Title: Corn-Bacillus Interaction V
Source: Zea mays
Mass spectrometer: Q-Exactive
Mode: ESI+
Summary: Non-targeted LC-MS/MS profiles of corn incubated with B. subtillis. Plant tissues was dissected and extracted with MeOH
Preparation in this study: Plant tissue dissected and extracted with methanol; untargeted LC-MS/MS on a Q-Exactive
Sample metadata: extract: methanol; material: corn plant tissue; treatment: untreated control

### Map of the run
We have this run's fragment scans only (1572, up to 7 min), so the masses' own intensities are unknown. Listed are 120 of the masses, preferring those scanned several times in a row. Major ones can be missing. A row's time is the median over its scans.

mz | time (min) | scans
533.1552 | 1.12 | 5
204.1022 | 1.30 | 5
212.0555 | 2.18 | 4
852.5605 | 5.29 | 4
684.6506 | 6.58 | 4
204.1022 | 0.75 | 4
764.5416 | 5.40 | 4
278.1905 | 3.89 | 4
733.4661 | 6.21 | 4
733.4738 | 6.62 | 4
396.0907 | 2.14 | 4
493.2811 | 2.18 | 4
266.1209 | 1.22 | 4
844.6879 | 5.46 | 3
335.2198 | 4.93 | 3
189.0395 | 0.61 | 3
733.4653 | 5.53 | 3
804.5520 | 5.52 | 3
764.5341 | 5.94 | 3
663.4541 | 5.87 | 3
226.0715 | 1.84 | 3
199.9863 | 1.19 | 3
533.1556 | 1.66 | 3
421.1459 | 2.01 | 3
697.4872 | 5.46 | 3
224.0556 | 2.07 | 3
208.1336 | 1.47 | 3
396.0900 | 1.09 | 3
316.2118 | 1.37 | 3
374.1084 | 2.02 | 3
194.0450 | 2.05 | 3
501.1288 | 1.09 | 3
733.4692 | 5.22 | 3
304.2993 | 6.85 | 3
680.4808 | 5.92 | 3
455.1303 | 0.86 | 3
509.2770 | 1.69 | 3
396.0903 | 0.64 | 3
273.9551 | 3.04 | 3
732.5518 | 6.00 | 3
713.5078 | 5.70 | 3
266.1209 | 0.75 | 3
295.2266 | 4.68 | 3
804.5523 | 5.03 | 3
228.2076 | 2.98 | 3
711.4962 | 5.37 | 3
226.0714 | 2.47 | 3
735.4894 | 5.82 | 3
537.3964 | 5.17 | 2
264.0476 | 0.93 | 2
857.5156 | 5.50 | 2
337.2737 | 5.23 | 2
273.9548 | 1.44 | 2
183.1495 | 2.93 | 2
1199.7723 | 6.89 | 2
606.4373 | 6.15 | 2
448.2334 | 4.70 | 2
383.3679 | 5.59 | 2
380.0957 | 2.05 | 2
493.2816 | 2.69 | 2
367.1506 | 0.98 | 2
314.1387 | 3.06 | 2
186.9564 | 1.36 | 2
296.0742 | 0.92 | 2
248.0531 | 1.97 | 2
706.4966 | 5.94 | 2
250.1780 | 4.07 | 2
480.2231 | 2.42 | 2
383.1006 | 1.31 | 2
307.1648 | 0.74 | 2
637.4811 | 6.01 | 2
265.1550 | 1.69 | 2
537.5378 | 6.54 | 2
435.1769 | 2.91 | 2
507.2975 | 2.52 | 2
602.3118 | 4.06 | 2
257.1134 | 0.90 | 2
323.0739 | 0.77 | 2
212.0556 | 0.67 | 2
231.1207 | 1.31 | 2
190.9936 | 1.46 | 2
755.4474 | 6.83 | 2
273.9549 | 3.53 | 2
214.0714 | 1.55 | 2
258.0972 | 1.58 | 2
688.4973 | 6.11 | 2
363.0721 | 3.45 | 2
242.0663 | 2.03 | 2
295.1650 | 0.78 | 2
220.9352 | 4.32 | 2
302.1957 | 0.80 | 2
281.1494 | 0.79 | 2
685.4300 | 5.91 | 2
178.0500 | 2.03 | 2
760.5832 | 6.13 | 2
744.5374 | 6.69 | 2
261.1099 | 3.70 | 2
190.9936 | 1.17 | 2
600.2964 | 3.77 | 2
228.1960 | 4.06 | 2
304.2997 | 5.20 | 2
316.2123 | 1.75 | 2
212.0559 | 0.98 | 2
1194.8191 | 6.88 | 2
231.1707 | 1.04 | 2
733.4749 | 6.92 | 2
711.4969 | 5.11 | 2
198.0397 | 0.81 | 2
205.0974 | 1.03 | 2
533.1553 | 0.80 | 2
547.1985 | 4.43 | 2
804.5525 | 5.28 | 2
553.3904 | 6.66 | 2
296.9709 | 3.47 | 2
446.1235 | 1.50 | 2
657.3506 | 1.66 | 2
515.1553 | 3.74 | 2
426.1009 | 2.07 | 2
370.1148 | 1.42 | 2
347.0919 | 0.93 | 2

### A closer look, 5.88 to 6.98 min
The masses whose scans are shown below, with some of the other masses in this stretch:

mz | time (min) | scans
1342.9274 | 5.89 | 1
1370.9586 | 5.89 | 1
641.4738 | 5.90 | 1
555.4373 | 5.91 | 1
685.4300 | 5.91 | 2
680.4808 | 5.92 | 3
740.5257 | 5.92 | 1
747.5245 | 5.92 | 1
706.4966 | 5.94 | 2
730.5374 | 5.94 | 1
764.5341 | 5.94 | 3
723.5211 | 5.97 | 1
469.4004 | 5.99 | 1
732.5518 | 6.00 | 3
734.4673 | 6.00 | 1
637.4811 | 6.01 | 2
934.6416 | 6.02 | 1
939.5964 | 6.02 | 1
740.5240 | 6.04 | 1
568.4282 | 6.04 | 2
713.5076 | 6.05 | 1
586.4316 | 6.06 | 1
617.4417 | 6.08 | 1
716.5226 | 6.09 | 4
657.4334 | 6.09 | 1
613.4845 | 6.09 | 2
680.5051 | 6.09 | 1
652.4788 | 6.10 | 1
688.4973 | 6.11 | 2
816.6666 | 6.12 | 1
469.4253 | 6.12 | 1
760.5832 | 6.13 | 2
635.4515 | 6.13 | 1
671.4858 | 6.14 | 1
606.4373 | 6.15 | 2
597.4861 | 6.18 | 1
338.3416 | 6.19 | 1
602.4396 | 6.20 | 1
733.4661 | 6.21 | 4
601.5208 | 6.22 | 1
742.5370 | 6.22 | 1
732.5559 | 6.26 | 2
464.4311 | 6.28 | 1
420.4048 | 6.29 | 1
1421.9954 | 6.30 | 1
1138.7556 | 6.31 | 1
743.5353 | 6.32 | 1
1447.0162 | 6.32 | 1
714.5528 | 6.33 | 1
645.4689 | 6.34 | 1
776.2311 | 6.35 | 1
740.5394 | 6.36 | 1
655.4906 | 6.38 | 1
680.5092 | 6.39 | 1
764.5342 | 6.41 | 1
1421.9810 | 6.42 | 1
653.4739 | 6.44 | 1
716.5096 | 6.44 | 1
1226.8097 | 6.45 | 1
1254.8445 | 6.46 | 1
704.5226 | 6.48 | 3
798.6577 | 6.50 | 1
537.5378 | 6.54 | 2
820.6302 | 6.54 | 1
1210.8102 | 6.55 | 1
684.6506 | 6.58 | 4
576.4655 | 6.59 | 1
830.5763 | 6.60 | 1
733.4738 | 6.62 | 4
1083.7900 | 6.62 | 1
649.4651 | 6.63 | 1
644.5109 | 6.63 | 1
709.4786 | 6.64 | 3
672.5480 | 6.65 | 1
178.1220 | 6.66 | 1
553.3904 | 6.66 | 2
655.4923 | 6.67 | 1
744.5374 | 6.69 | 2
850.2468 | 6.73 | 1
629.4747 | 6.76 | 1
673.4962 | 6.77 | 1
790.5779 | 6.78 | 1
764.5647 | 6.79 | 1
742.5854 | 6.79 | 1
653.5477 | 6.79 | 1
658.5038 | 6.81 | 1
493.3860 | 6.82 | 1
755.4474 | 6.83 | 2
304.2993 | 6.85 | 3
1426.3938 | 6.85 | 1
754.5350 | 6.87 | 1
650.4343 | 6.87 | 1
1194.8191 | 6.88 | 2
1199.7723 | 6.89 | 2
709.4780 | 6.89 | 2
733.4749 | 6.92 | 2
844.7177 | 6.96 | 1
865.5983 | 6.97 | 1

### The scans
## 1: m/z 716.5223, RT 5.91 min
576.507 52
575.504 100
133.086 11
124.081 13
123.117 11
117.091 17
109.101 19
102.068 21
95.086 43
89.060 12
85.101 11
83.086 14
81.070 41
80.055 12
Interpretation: Lipid: PE 34:2 (C39H74NO8P, [M+H]+). Sum composition; the individual chains are not resolved.
Assigned peaks:
- 81.070 C6H9+
- 83.086 C6H11+
- 85.101 C6H13+
- 95.086 C7H11+
- 109.101 C8H13+
- 117.091 C6H13O2+
- 123.117 C9H15+
- 575.504 C37H67O4+

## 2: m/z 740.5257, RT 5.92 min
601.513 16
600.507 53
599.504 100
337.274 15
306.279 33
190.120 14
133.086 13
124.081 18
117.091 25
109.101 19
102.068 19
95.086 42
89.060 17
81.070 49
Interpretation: Fragments are those of a phosphatidylethanolamine. Mass fits PE 36:4, C41H74NO8P, as [M+H]+. Only the total of carbons and double bonds is known.
Assigned peaks:
- 81.070 C6H9+
- 95.086 C7H11+
- 109.101 C8H13+
- 117.091 C6H13O2+
- 306.279 C20H36NO+
- 337.274 C21H37O3+
- 599.504 C39H67O4+

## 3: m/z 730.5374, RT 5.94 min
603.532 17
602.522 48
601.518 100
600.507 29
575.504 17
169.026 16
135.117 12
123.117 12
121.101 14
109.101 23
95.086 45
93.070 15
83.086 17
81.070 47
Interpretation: Composition C40H77NO8P+; not identified further. Estimated probability 0.94.
Assigned peaks:
- 81.070 C6H9+
- 83.086 C6H11+
- 93.070 C7H9+
- 95.086 C7H11+
- 109.101 C8H13+
- 121.101 C9H13+
- 123.117 C9H15+
- 135.117 C10H15+
- 169.026 C4H10O5P+
- 575.504 C37H67O4+
- 601.518 C39H69O4+
- 603.532 C39H71O4+

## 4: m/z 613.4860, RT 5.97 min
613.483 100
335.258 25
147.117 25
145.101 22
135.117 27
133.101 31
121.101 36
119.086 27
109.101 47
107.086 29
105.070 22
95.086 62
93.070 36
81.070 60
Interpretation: Likely formula C39H64O5 ([M+H]+, ion C39H65O5+). Estimated probability 0.95. Likely class: Glycerolipids.
Assigned peaks:
- 81.070 C6H9+
- 93.070 C7H9+
- 95.086 C7H11+
- 105.070 C8H9+
- 107.086 C8H11+
- 109.101 C8H13+
- 119.086 C9H11+
- 121.101 C9H13+
- 133.101 C10H13+
- 135.117 C10H15+
- 145.101 C11H13+
- 147.117 C11H15+
- 335.258 C21H35O3+
- 613.483 C39H65O5+ precursor

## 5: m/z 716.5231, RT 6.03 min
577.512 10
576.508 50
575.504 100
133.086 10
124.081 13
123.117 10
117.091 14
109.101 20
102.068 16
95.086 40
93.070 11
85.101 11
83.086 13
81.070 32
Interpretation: phosphatidylethanolamine; PE 34:2; C39H74NO8P; [M+H]+.
Assigned peaks:
- 81.070 C6H9+
- 83.086 C6H11+
- 85.101 C6H13+
- 93.070 C7H9+
- 95.086 C7H11+
- 109.101 C8H13+
- 117.091 C6H13O2+
- 123.117 C9H15+
- 575.504 C37H67O4+

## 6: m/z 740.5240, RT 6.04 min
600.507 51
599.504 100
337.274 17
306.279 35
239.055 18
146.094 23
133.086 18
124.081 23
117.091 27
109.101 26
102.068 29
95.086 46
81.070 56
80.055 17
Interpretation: [M+H]+ of PE 36:4, C41H74NO8P (rule-based lipid annotation). Only the total of carbons and double bonds is known.
Assigned peaks:
- 81.070 C6H9+
- 95.086 C7H11+
- 109.101 C8H13+
- 117.091 C6H13O2+
- 306.279 C20H36NO+
- 337.274 C21H37O3+
- 599.504 C39H67O4+

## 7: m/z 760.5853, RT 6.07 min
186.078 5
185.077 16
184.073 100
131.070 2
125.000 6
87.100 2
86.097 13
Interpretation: [M+H]+ of PC 34:1, C42H82NO8P (rule-based lipid annotation). Only the total of carbons and double bonds is known.
Assigned peaks:
- 86.097 C5H12N+
- 125.000 C2H6O4P+
- 184.073 C5H15NO4P+

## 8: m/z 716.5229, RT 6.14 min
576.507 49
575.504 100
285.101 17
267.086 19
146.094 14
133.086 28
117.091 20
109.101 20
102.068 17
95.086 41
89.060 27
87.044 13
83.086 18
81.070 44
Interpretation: phosphatidylethanolamine; PE 34:2; C39H74NO8P; [M+H]+. Only the total of carbons and double bonds is known.
Assigned peaks:
- 81.070 C6H9+
- 83.086 C6H11+
- 87.044 C4H7O2+
- 95.086 C7H11+
- 109.101 C8H13+
- 117.091 C6H13O2+
- 575.504 C37H67O4+

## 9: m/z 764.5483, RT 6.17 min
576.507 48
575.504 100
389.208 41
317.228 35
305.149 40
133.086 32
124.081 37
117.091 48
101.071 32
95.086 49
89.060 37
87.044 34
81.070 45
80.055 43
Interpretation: Tentative composition C40H79NO10P+. This scan alone may not settle the call. Estimated probability 0.76.
Assigned peaks:
- 81.070 C6H9+
- 87.044 C4H7O2+
- 95.086 C7H11+
- 117.091 C6H13O2+
- 317.228 C24H29+
- 389.208 C19H34O6P+
- 575.504 C37H67O4+

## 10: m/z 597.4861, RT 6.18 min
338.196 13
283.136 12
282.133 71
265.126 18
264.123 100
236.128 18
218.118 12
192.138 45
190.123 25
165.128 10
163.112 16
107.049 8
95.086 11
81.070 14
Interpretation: Composition C39H65O4+; not identified further. This scan alone may not settle the call. Some main peaks are unassigned, so the spectrum may be mixed.

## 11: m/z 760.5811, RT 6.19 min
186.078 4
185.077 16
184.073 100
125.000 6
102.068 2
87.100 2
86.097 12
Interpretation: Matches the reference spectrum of PC 34:1: C42H82NO8P, ion [M+H]+.
Assigned peaks:
- 86.097 C5H12N+
- 125.000 C2H6O4P+
- 184.073 C5H15NO4P+

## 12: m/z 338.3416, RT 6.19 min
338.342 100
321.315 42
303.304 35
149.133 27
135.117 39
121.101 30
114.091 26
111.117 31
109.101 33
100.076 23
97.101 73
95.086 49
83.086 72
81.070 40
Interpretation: Likely formula C22H43NO ([M+H]+, ion C22H44NO+). Estimated probability 0.98.
Assigned peaks:
- 81.070 C6H9+
- 83.086 C6H11+
- 95.086 C7H11+
- 97.101 C7H13+
- 100.076 C5H10NO+
- 109.101 C8H13+
- 111.117 C8H15+
- 114.091 C6H12NO+
- 121.101 C9H13+
- 135.117 C10H15+
- 149.133 C11H17+
- 303.304 C22H39+ (loss of H2O + NH3)
- 321.315 C22H41O+ (loss of NH3)
- 338.342 C22H44NO+ precursor

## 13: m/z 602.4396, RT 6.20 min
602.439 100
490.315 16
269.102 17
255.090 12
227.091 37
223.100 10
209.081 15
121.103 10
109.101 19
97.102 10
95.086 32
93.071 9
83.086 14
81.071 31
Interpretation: Low-mass fragments fit 109.101 C8H13+, 97.102 C7H13+, 95.086 C7H11+, 93.071 C7H9+, 83.086 C6H11+, 81.071 C6H9+. Formula: undetermined. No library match.

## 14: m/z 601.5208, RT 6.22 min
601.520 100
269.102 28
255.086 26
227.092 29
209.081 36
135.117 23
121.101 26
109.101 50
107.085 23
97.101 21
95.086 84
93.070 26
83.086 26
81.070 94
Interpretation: Likely formula C39H70O5 ([M+H-H2O]+, ion C39H69O4+). Estimated probability 0.90.
Assigned peaks:
- 81.070 C6H9+
- 83.086 C6H11+
- 93.070 C7H9+
- 95.086 C7H11+
- 97.101 C7H13+
- 107.085 C8H11+
- 109.101 C8H13+
- 121.101 C9H13+
- 135.117 C10H15+
- 209.081 C11H13O4+
- 601.520 C39H69O4+ precursor

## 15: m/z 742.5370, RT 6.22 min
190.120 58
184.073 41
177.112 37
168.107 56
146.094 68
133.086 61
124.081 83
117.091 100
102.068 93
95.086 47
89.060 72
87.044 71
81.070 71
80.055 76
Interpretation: Tentative composition C41H77NO8P+. Estimated probability 0.65. Likely class: Glycerophospholipids.
Assigned peaks:
- 81.070 C6H9+
- 87.044 C4H7O2+
- 95.086 C7H11+
- 117.091 C6H13O2+
- 184.073 C5H15NO4P+

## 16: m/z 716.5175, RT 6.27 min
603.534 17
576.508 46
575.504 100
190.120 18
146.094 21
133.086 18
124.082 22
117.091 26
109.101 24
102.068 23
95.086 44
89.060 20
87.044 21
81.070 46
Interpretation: Low-mass fragments fit 109.101 C8H13+, 95.086 C7H11+, 89.060 C4H9O2+, 87.044 C4H7O2+, 81.070 C6H9+. Often a marker: 89.060 (polyethylene glycol unit); isomers are possible. Formula: undetermined. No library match.

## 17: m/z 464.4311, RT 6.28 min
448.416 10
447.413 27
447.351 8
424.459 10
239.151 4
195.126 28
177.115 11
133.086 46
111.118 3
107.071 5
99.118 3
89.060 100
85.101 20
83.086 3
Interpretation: Tentatively 2-[2-[2-(2-octadecoxyethoxy)ethoxy]ethoxy]ethanol, CCCCCCCCCCCCCCCCCCOCCOCCOCCOCCO or a related isomer (C26H54O5, [M+NH4]+). Estimated probability 0.69. Likely class: Organooxygen compounds.
Assigned peaks:
- 85.101 C6H13+
- 107.071 C4H11O3+

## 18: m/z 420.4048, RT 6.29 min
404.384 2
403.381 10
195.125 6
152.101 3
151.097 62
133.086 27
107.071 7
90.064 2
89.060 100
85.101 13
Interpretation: Tentatively 2-[2-(2-octadecoxyethoxy)ethoxy]ethanol, CCCCCCCCCCCCCCCCCCOCCOCCOCCO or a related isomer (C24H50O4, [M+NH4]+). Estimated probability 0.66.
Assigned peaks:
- 85.101 C6H13+
- 107.071 C4H11O3+
- 151.097 C6H15O4+
- 403.381 C24H51O4+ (loss of NH3)

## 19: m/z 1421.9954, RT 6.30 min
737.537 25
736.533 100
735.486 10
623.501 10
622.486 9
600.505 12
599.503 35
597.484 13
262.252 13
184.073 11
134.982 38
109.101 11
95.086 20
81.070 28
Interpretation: Tentative composition C80H143O16P2+. Another ion of the same compound would help confirm this. Some main peaks are unassigned, so the spectrum may be mixed.

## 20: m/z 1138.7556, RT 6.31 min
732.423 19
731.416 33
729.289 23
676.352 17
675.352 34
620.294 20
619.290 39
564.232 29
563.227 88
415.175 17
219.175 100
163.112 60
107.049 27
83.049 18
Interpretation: Tentative composition C69H104NO12+. Estimated probability 0.55.
Assigned peaks:
- 83.049 C5H7O+
- 107.049 C7H7O+
- 163.112 C11H15O+
- 219.175 C15H23O+
- 415.175 C23H27O7+
- 675.352 C40H51O9+
- 676.352 C39H50NO9+
- 729.289 C41H45O12+
- 731.416 C44H59O9+
Structure candidates for C69H100O12 [M+NH4]+, most likely first:
- CC(C)(C)c1cc(CCC(=O)OC(OC(=O)CCc2cc(C(C)(C)C)c(O)c(C(C)(C)C)c2)(OC(=O)CCc2cc(C(C)(C)C)c(O)c(C(C)(C)C)c2)OC(=O)CCc2cc(C(C)(C)C)c(O)c(C(C)(C)C)c2)cc(C(C)(C)C)c1O: 0.11
- CC(C)(C)c1cc(CCC(=O)OCC(COC(=O)CCc2cc(C(C)(C)C)c(O)c(C(C)(C)C)c2)(COC(=O)CCc2cc(C(C)(C)C)c(O)c(C(C)(C)C)c2)COC(=O)CCc2cc(C(C)(C)C)c(O)c(C(C)(C)C)c2)ccc1O: 0.09
- something else: 0.80

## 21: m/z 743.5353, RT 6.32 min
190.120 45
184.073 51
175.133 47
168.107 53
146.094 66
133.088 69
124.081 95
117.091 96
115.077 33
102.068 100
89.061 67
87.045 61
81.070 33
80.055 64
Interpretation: Low-mass fragments fit 89.061 C4H9O2+, 87.045 C4H7O2+, 81.070 C6H9+. Often a marker: 89.061 (polyethylene glycol unit); isomers are possible. Formula: undetermined. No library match.

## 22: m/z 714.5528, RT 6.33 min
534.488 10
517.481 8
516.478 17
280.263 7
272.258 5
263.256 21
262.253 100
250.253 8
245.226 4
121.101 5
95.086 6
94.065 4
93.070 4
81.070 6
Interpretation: A weak lead: HexCer 34:2;O3, C40H75NO9, [M+H]+. Estimated probability 0.51.
Assigned peaks:
- 81.070 C6H9+
- 93.070 C7H9+
- 94.065 C6H8N+
- 95.086 C7H11+
- 121.101 C9H13+
- 245.226 C18H29+
- 250.253 C17H32N+
- 262.253 C18H32N+
- 272.258 C16H34NO2+
- 280.263 C18H34NO+
- 516.478 C34H62NO2+
- 534.488 C34H64NO3+

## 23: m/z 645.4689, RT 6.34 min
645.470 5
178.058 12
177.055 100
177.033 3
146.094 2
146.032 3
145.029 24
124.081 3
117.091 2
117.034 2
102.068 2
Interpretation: Tentative composition C39H65O7+. Estimated probability 0.87.
Assigned peaks:
- 145.029 C9H5O2+
- 177.055 C10H9O3+
- 645.470 C39H65O7+ precursor

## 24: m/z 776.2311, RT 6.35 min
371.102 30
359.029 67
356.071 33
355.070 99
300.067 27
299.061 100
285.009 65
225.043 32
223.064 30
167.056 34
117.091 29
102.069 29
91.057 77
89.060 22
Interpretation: Likely siloxane background ion. Estimated probability 0.95.

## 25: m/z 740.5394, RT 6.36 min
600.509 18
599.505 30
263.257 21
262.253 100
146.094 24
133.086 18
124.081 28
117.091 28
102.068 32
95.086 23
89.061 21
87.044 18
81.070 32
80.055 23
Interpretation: Low-mass fragments fit 95.086 C7H11+, 89.061 C4H9O2+, 87.044 C4H7O2+, 81.070 C6H9+. Often a marker: 89.061 (polyethylene glycol unit); isomers are possible. Formula: undetermined. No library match.

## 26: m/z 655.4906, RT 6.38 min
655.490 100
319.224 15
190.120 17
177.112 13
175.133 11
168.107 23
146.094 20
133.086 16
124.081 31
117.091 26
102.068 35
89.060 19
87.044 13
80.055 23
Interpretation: Tentative composition C39H68NaO6+. Estimated probability 0.56.
Assigned peaks:
- 87.044 C4H7O2+
- 117.091 C6H13O2+
- 175.133 C9H19O3+
- 319.224 C18H32NaO3+
- 655.490 C39H68NaO6+ precursor

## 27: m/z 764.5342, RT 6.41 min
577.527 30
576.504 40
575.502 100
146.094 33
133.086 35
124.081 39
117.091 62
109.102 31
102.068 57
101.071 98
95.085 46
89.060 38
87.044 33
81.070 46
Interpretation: Low-mass fragments fit 109.102 C8H13+, 101.071 C4H9N2O+, 95.085 C7H11+, 89.060 C4H9O2+, 87.044 C4H7O2+, 81.070 C6H9+. Often a marker: 89.060 (polyethylene glycol unit); isomers are possible. Formula: undetermined. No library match.

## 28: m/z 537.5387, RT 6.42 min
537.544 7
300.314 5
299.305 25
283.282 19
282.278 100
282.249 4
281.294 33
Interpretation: Tentatively N-[2-(hexadecanoylamino)ethyl]hexadecanamide, CCCCCCCCCCCCCCCC(=O)NCCNC(=O)CCCCCCCCCCCCCCC or a related isomer (C34H68N2O2, [M+H]+). Estimated probability 0.68.
Assigned peaks:
- 281.294 C18H37N2+
- 282.278 C18H36NO+
- 299.305 C18H39N2O+

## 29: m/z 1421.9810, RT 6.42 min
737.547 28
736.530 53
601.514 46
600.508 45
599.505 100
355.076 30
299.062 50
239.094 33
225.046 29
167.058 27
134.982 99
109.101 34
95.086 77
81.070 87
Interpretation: Tentative composition C80H143O16P2+. Another ion of the same compound would help confirm this. Some main peaks are unassigned, so the spectrum may be mixed.

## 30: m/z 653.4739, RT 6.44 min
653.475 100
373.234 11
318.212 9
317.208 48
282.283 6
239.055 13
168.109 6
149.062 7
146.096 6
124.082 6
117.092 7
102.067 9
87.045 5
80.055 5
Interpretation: Tentative composition C39H66NaO6+.
Assigned peaks:
- 87.045 C4H7O2+
- 239.055 C11H11O6+
- 317.208 C18H30NaO3+
- 373.234 C21H34NaO4+
- 653.475 C39H66NaO6+ precursor

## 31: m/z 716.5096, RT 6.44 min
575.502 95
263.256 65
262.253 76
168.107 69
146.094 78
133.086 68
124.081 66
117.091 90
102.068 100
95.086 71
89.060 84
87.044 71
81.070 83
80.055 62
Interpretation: Low-mass fragments fit 133.086 C6H13O3+, 95.086 C7H11+, 89.060 C4H9O2+, 87.044 C4H7O2+, 81.070 C6H9+. Often a marker: 133.086 (polyethylene glycol unit), 89.060 (polyethylene glycol unit); isomers are possible. Formula: undetermined. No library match.

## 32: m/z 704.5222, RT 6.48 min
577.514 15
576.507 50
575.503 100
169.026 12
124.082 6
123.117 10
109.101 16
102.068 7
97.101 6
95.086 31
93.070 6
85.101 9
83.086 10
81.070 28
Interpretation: Likely formula C38H71O8P ([M+NH4]+, ion C38H75NO8P+). Estimated probability 0.95. Likely class: Glycerophospholipids.
Assigned peaks:
- 81.070 C6H9+
- 83.086 C6H11+
- 85.101 C6H13+
- 93.070 C7H9+
- 95.086 C7H11+
- 97.101 C7H13+
- 109.101 C8H13+
- 123.117 C9H15+
- 169.026 C4H10O5P+
- 575.503 C37H67O4+

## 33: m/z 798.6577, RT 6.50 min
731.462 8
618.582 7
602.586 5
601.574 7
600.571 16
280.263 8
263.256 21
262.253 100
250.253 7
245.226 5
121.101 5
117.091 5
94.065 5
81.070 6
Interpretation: Low-mass fragments fit 94.065 C6H8N+, 81.070 C6H9+. Formula: undetermined. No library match.

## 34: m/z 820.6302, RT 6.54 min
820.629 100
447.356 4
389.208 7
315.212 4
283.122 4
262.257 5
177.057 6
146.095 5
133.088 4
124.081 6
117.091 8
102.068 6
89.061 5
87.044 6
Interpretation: Likely the lipid HexCer 40:2;O3 (C46H87NO9, [M+Na]+). Another ion of the same compound would help confirm this. Estimated probability 0.84.
Assigned peaks:
- 87.044 C4H7O2+
- 117.091 C6H13O2+
- 177.057 C13H7N+•
- 283.122 C17H17NO3+•
- 315.212 C24H27+
- 820.629 C46H87NNaO9+ precursor

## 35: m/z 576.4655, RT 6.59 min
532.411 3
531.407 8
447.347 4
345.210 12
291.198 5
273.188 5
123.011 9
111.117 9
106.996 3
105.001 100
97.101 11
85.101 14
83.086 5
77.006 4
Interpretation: Likely formula C32H62O5S ([M+NH4]+, ion C32H66NO5S+). Estimated probability 0.81.
Assigned peaks:
- 77.006 C2H5OS+
- 83.086 C6H11+
- 85.101 C6H13+
- 97.101 C7H13+
- 105.001 C3H5O2S+
- 111.117 C8H15+
- 123.011 C3H7O3S+
- 273.188 C15H29O2S+
- 291.198 C15H31O3S+
- 531.407 C30H59O5S+ (loss of C2H7N)
Structure candidates for C32H62O5S [M+NH4]+, most likely first:
- CCCCCCCCCCCCCCOC(=O)CCS(=O)CCC(=O)OCCCCCCCCCCCC (in silico): 0.19
- something else: 0.81

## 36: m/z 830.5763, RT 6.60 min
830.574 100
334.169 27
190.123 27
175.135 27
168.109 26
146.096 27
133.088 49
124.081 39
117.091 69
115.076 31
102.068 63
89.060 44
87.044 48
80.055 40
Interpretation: Low-mass fragments fit 146.096 C10H12N+, 115.076 C6H11O2+, 89.060 C4H9O2+, 87.044 C4H7O2+. Often a marker: 89.060 (polyethylene glycol unit); isomers are possible. Formula: undetermined. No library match.

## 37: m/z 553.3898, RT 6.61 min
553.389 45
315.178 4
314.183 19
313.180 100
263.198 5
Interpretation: Likely formula C30H58O5S ([M+Na]+, ion C30H58NaO5S+). Estimated probability 0.71.
Assigned peaks:
- 263.198 C15H28NaO2+
- 313.180 C15H30NaO3S+
- 553.389 C30H58NaO5S+ precursor
Structure candidates for C30H58O5S [M+Na]+, most likely first:
- Didodecyl 3,3'-sulphinylbispropionate, CCCCCCCCCCCCOC(=O)CC[S+]([O-])CCC(=O)OCCCCCCCCCCCC: 0.37
- something else: 0.63

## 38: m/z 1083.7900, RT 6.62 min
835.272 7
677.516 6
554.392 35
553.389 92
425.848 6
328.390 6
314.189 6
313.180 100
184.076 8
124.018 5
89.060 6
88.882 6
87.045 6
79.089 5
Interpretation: Elutes with scan 37, and the two masses fit one molecule, C30H58O5S, as [M+Na]+ there and [2M+Na]+ here. So this ion is probably C60H116NaO10S2+.

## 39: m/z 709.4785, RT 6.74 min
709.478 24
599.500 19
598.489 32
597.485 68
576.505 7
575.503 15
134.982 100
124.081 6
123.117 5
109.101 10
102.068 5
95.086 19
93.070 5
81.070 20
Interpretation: Likely formula C38H71O8P ([M+Na]+, ion C38H71NaO8P+). Estimated probability 0.94. Likely class: Glycerophospholipids.
Assigned peaks:
- 81.070 C6H9+
- 93.070 C7H9+
- 95.086 C7H11+
- 109.101 C8H13+
- 123.117 C9H15+
- 134.982 CH5NaO4P+
- 599.500 C37H68NaO4+
- 709.478 C38H71NaO8P+ precursor

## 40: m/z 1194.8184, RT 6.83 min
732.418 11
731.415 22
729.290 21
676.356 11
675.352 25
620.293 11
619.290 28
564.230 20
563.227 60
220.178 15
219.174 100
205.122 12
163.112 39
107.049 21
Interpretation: [M+NH4]+ of C73H108O12, probably Antioxidant 1010, CC(C)(C)c1cc(CCC(=O)OCC(COC(=O)CCc2cc(C(C)(C)C)c(O)c(C(C)(C)C)c2)(COC(=O)CCc2cc(C(C)(C)C)c(O)c(C(C)(C)C)c2)COC(=O)CCc2cc(C(C)(C)C)c(O)c(C(C)(C)C)c2)cc(C(C)(C)C)c1O. Estimated probability 0.84.
Assigned peaks:
- 107.049 C7H7O+ hydroxybenzyl
- 163.112 C11H15O+
- 205.122 C13H17O2+
- 219.174 C15H23O+
- 675.352 C40H51O9+
- 729.290 C41H45O12+
- 731.415 C44H59O9+
Structure candidates for C73H108O12 [M+NH4]+, most likely first:
- Antioxidant 1010, CC(C)(C)c1cc(CCC(=O)OCC(COC(=O)CCc2cc(C(C)(C)C)c(O)c(C(C)(C)C)c2)(COC(=O)CCc2cc(C(C)(C)C)c(O)c(C(C)(C)C)c2)COC(=O)CCc2cc(C(C)(C)C)c(O)c(C(C)(C)C)c2)cc(C(C)(C)C)c1O: 0.84
- something else: 0.16

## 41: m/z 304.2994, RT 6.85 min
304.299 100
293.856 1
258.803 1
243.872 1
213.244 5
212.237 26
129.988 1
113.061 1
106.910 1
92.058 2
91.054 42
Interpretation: Benzododecinium, CCCCCCCCCCCC[N+](C)(C)Cc1ccccc1 or a close isomer (C21H38N, [M]+). Estimated probability 0.95.
Assigned peaks:
- 91.054 C7H7+
- 212.237 C14H30N+ (loss of C7H8)
- 304.299 C21H38N+ precursor

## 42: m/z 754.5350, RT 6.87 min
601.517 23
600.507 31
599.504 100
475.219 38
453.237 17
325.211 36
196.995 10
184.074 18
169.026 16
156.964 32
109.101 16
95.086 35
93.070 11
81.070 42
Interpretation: Likely formula C42H76NO8P ([M+H]+, ion C42H77NO8P+). Estimated probability 0.90. Likely class: Glycerophospholipids.
Assigned peaks:
- 81.070 C6H9+
- 93.070 C7H9+
- 95.086 C7H11+
- 109.101 C8H13+
- 169.026 C4H10O5P+
- 184.074 C5H15NO4P+
- 599.504 C39H67O4+
- 601.517 C39H69O4+
Structure candidates for C42H76NO8P [M+H]+, most likely first:
- CCCCCC=CCC=CCCCCCCCC(=O)OCC(COP(=O)(O)OCCNC)OC(=O)CCCCCCCC=CCC=CCCCCC: 0.16
- something else: 0.84

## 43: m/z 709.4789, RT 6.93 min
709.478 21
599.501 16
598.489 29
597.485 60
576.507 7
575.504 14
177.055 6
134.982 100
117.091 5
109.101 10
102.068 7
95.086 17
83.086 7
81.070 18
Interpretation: Likely formula C38H71O8P ([M+Na]+, ion C38H71NaO8P+). Estimated probability 0.94. Likely class: Glycerophospholipids.
Assigned peaks:
- 81.070 C6H9+
- 83.086 C6H11+
- 95.086 C7H11+
- 109.101 C8H13+
- 117.091 C6H13O2+
- 134.982 CH5NaO4P+
- 177.055 C10H9O3+
- 599.501 C37H68NaO4+
- 709.478 C38H71NaO8P+ precursor

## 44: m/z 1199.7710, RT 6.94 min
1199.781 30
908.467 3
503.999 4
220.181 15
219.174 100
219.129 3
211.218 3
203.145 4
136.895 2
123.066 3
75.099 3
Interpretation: Elutes with scan 40, and the two masses fit one molecule, C73H108O12, as [M+NH4]+ there and [M+Na]+ here. Best structure, with high confidence: Antioxidant 1010, CC(C)(C)c1cc(CCC(=O)OCC(COC(=O)CCc2cc(C(C)(C)C)c(O)c(C(C)(C)C)c2)(COC(=O)CCc2cc(C(C)(C)C)c(O)c(C(C)(C)C)c2)COC(=O)CCc2cc(C(C)(C)C)c(O)c(C(C)(C)C)c2)cc(C(C)(C)C)c1O (C73H108O12, [M+Na]+). Estimated probability 0.94.
Assigned peaks:
- 219.174 C15H23O+
- 220.181 C15H24O+•
- 1199.781 C73H108NaO12+ precursor
Structure candidates for C73H108O12 [M+Na]+, most likely first:
- Antioxidant 1010, CC(C)(C)c1cc(CCC(=O)OCC(COC(=O)CCc2cc(C(C)(C)C)c(O)c(C(C)(C)C)c2)(COC(=O)CCc2cc(C(C)(C)C)c(O)c(C(C)(C)C)c2)COC(=O)CCc2cc(C(C)(C)C)c(O)c(C(C)(C)C)c2)cc(C(C)(C)C)c1O: 0.94
- something else: 0.06

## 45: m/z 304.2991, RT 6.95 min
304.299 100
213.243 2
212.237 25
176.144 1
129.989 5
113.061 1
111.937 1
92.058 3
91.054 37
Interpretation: Benzododecinium, CCCCCCCCCCCC[N+](C)(C)Cc1ccccc1 or a close isomer (C21H38N, [M]+). Estimated probability 0.94.
Assigned peaks:
- 91.054 C7H7+
- 212.237 C14H30N+ (loss of C7H8)
- 304.299 C21H38N+ precursor

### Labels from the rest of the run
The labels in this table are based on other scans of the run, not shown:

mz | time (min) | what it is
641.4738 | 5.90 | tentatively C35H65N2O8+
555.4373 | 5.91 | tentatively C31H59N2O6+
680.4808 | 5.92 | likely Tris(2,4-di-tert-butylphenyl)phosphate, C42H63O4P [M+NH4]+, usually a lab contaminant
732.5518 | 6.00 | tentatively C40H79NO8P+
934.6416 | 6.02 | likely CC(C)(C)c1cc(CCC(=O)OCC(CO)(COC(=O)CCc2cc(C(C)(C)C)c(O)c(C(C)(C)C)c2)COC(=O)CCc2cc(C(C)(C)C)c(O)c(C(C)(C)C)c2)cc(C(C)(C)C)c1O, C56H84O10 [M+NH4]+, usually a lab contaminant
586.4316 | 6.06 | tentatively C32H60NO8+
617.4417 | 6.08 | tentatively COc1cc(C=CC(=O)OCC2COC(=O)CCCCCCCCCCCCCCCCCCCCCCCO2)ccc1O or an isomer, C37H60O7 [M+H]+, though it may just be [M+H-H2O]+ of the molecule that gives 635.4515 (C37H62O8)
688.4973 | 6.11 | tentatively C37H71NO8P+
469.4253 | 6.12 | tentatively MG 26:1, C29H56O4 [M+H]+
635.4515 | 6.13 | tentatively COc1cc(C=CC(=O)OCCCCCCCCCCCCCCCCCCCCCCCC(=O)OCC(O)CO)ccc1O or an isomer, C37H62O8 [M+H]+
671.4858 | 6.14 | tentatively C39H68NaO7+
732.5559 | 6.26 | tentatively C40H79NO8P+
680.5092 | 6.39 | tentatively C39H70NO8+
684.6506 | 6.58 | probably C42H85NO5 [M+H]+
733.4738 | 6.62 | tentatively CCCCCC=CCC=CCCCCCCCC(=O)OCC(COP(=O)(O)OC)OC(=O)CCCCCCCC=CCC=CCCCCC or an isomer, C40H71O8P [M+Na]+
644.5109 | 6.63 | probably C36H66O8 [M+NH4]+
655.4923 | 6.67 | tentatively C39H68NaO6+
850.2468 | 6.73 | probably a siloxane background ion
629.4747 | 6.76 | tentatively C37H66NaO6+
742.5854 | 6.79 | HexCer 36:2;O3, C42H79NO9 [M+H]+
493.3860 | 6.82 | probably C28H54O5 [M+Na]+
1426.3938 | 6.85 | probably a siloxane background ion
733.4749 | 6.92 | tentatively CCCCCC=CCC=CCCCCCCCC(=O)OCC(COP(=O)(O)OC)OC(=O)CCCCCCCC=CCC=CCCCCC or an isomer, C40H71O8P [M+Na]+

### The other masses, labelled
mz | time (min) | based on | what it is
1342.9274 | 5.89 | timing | probably [2M+NH4]+ of the molecule that gives 680.4808 (likely Tris(2,4-di-tert-butylphenyl)phosphate), usually a lab contaminant
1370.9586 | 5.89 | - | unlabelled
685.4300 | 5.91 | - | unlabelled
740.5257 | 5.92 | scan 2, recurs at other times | PE 36:4, C41H74NO8P [M+H]+ (perhaps background, or a peak's tail)
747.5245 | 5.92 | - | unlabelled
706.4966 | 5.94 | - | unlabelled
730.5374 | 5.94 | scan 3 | C40H77NO8P+
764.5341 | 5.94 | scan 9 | tentatively C40H79NO10P+
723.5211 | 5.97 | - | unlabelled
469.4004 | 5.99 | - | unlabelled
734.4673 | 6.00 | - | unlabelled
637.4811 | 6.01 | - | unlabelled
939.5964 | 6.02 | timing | probably [M+Na]+ of the molecule that gives 934.6416 (C56H84O10), usually a lab contaminant
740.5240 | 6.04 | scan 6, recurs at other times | PE 36:4, C41H74NO8P [M+H]+ (perhaps background, or a peak's tail)
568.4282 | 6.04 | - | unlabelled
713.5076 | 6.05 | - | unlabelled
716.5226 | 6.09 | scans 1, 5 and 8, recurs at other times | PE 34:2, C39H74NO8P [M+H]+ (perhaps background, or a peak's tail)
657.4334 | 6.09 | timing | probably [M+Na]+ of the molecule that gives 635.4515 (C37H62O8)
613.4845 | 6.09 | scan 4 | probably C39H64O5 [M+H]+
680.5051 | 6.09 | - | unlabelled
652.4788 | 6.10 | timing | probably [M+NH4]+ of the molecule that gives 635.4515 (C37H62O8)
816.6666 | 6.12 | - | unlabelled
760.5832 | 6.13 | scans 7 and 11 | PC 34:1, C42H82NO8P [M+H]+
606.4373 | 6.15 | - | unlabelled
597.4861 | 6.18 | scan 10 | probably C39H65O4+ (the spectrum may be mixed)
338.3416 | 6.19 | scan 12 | probably C22H43NO [M+H]+
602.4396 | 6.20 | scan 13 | unlabelled
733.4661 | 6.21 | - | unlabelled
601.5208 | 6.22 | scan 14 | probably C39H70O5 [M+H-H2O]+
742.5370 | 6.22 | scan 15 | tentatively C41H77NO8P+
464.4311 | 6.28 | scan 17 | tentatively 2-[2-[2-(2-octadecoxyethoxy)ethoxy]ethoxy]ethanol or an isomer, C26H54O5 [M+NH4]+, usually a lab contaminant
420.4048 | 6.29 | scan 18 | tentatively 2-[2-(2-octadecoxyethoxy)ethoxy]ethanol or an isomer, C24H50O4 [M+NH4]+, usually a lab contaminant
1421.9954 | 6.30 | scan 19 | tentatively C80H143O16P2+ (the spectrum may be mixed)
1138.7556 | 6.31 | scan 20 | tentatively C69H104NO12+
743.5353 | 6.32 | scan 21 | unlabelled
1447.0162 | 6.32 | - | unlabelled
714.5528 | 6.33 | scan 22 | tentatively HexCer 34:2;O3, C40H75NO9 [M+H]+
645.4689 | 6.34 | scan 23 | tentatively C39H65O7+
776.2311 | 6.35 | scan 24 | probably a siloxane background ion
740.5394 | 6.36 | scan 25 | unlabelled
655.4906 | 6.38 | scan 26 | tentatively C39H68NaO6+
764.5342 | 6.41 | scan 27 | unlabelled
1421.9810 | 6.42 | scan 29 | tentatively C80H143O16P2+ (the spectrum may be mixed)
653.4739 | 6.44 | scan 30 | tentatively C39H66NaO6+
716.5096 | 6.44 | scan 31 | unlabelled
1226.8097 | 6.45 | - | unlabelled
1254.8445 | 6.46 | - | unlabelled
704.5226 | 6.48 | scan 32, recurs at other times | probably C38H71O8P [M+NH4]+ (perhaps background, or a peak's tail)
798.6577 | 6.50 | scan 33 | unlabelled
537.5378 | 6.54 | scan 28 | tentatively N-[2-(hexadecanoylamino)ethyl]hexadecanamide or an isomer, C34H68N2O2 [M+H]+, usually a lab contaminant
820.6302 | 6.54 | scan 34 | likely HexCer 40:2;O3, C46H87NO9 [M+Na]+
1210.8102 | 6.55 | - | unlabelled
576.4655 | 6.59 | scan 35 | probably C32H62O5S [M+NH4]+
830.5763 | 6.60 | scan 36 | unlabelled
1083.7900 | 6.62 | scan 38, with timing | probably [2M+Na]+ of the molecule that gives 553.3904 (C30H58O5S)
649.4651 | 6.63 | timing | probably [M+Na]+ of the molecule that gives 644.5109 (C36H66O8)
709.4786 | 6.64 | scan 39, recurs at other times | probably C38H71O8P [M+Na]+ (perhaps background, or a peak's tail)
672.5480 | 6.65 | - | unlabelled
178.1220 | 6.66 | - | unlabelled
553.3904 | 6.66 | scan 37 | probably C30H58O5S [M+Na]+
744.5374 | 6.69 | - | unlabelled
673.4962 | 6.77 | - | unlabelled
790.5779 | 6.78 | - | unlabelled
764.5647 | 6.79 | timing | probably [M+Na]+ of the molecule that gives 742.5854 (HexCer 36:2;O3)
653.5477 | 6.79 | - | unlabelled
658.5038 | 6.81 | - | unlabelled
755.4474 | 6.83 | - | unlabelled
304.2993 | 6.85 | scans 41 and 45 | Benzododecinium or an isomer, C21H38N [M]+, usually a lab contaminant
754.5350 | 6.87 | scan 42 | probably C42H76NO8P [M+H]+
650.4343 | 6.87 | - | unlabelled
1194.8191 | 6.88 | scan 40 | likely Antioxidant 1010, C73H108O12 [M+NH4]+, usually a lab contaminant
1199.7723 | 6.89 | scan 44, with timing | probably [M+Na]+ of the molecule that gives 1194.8191 (likely Antioxidant 1010), usually a lab contaminant
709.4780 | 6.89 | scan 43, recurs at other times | probably C38H71O8P [M+Na]+ (perhaps background, or a peak's tail)
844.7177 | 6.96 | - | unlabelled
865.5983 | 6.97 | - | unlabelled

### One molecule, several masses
- At 5.92 min, 2 masses probably come from one molecule, likely Tris(2,4-di-tert-butylphenyl)phosphate (C42H63O4P), usually a lab contaminant: 680.4808 [M+NH4]+ and 1342.9274 [2M+NH4]+.
- At 6.02 min, 2 masses probably come from one molecule, likely CC(C)(C)c1cc(CCC(=O)OCC(CO)(COC(=O)CCc2cc(C(C)(C)C)c(O)c(C(C)(C)C)c2)COC(=O)CCc2cc(C(C)(C)C)c(O)c(C(C)(C)C)c2)cc(C(C)(C)C)c1O (C56H84O10), usually a lab contaminant: 934.6416 [M+NH4]+ and 939.5964 [M+Na]+.
- At 6.13 min, 3 masses probably come from one molecule, tentatively COc1cc(C=CC(=O)OCCCCCCCCCCCCCCCCCCCCCCCC(=O)OCC(O)CO)ccc1O or an isomer (C37H62O8): 635.4515 [M+H]+, 657.4334 [M+Na]+ and 652.4788 [M+NH4]+.
- At 6.63 min, 2 masses probably come from one molecule, C36H66O8: 644.5109 [M+NH4]+ and 649.4651 [M+Na]+.
- At 6.66 min, 2 masses probably come from one molecule, C30H58O5S: 553.3904 [M+Na]+ and 1083.7900 [2M+Na]+.
- At 6.79 min, 2 masses probably come from one molecule, HexCer 36:2;O3 (C42H79NO9): 742.5854 [M+H]+ and 764.5647 [M+Na]+.
- At 6.88 min, 2 masses probably come from one molecule, likely Antioxidant 1010 (C73H108O12), usually a lab contaminant: 1194.8191 [M+NH4]+ and 1199.7723 [M+Na]+.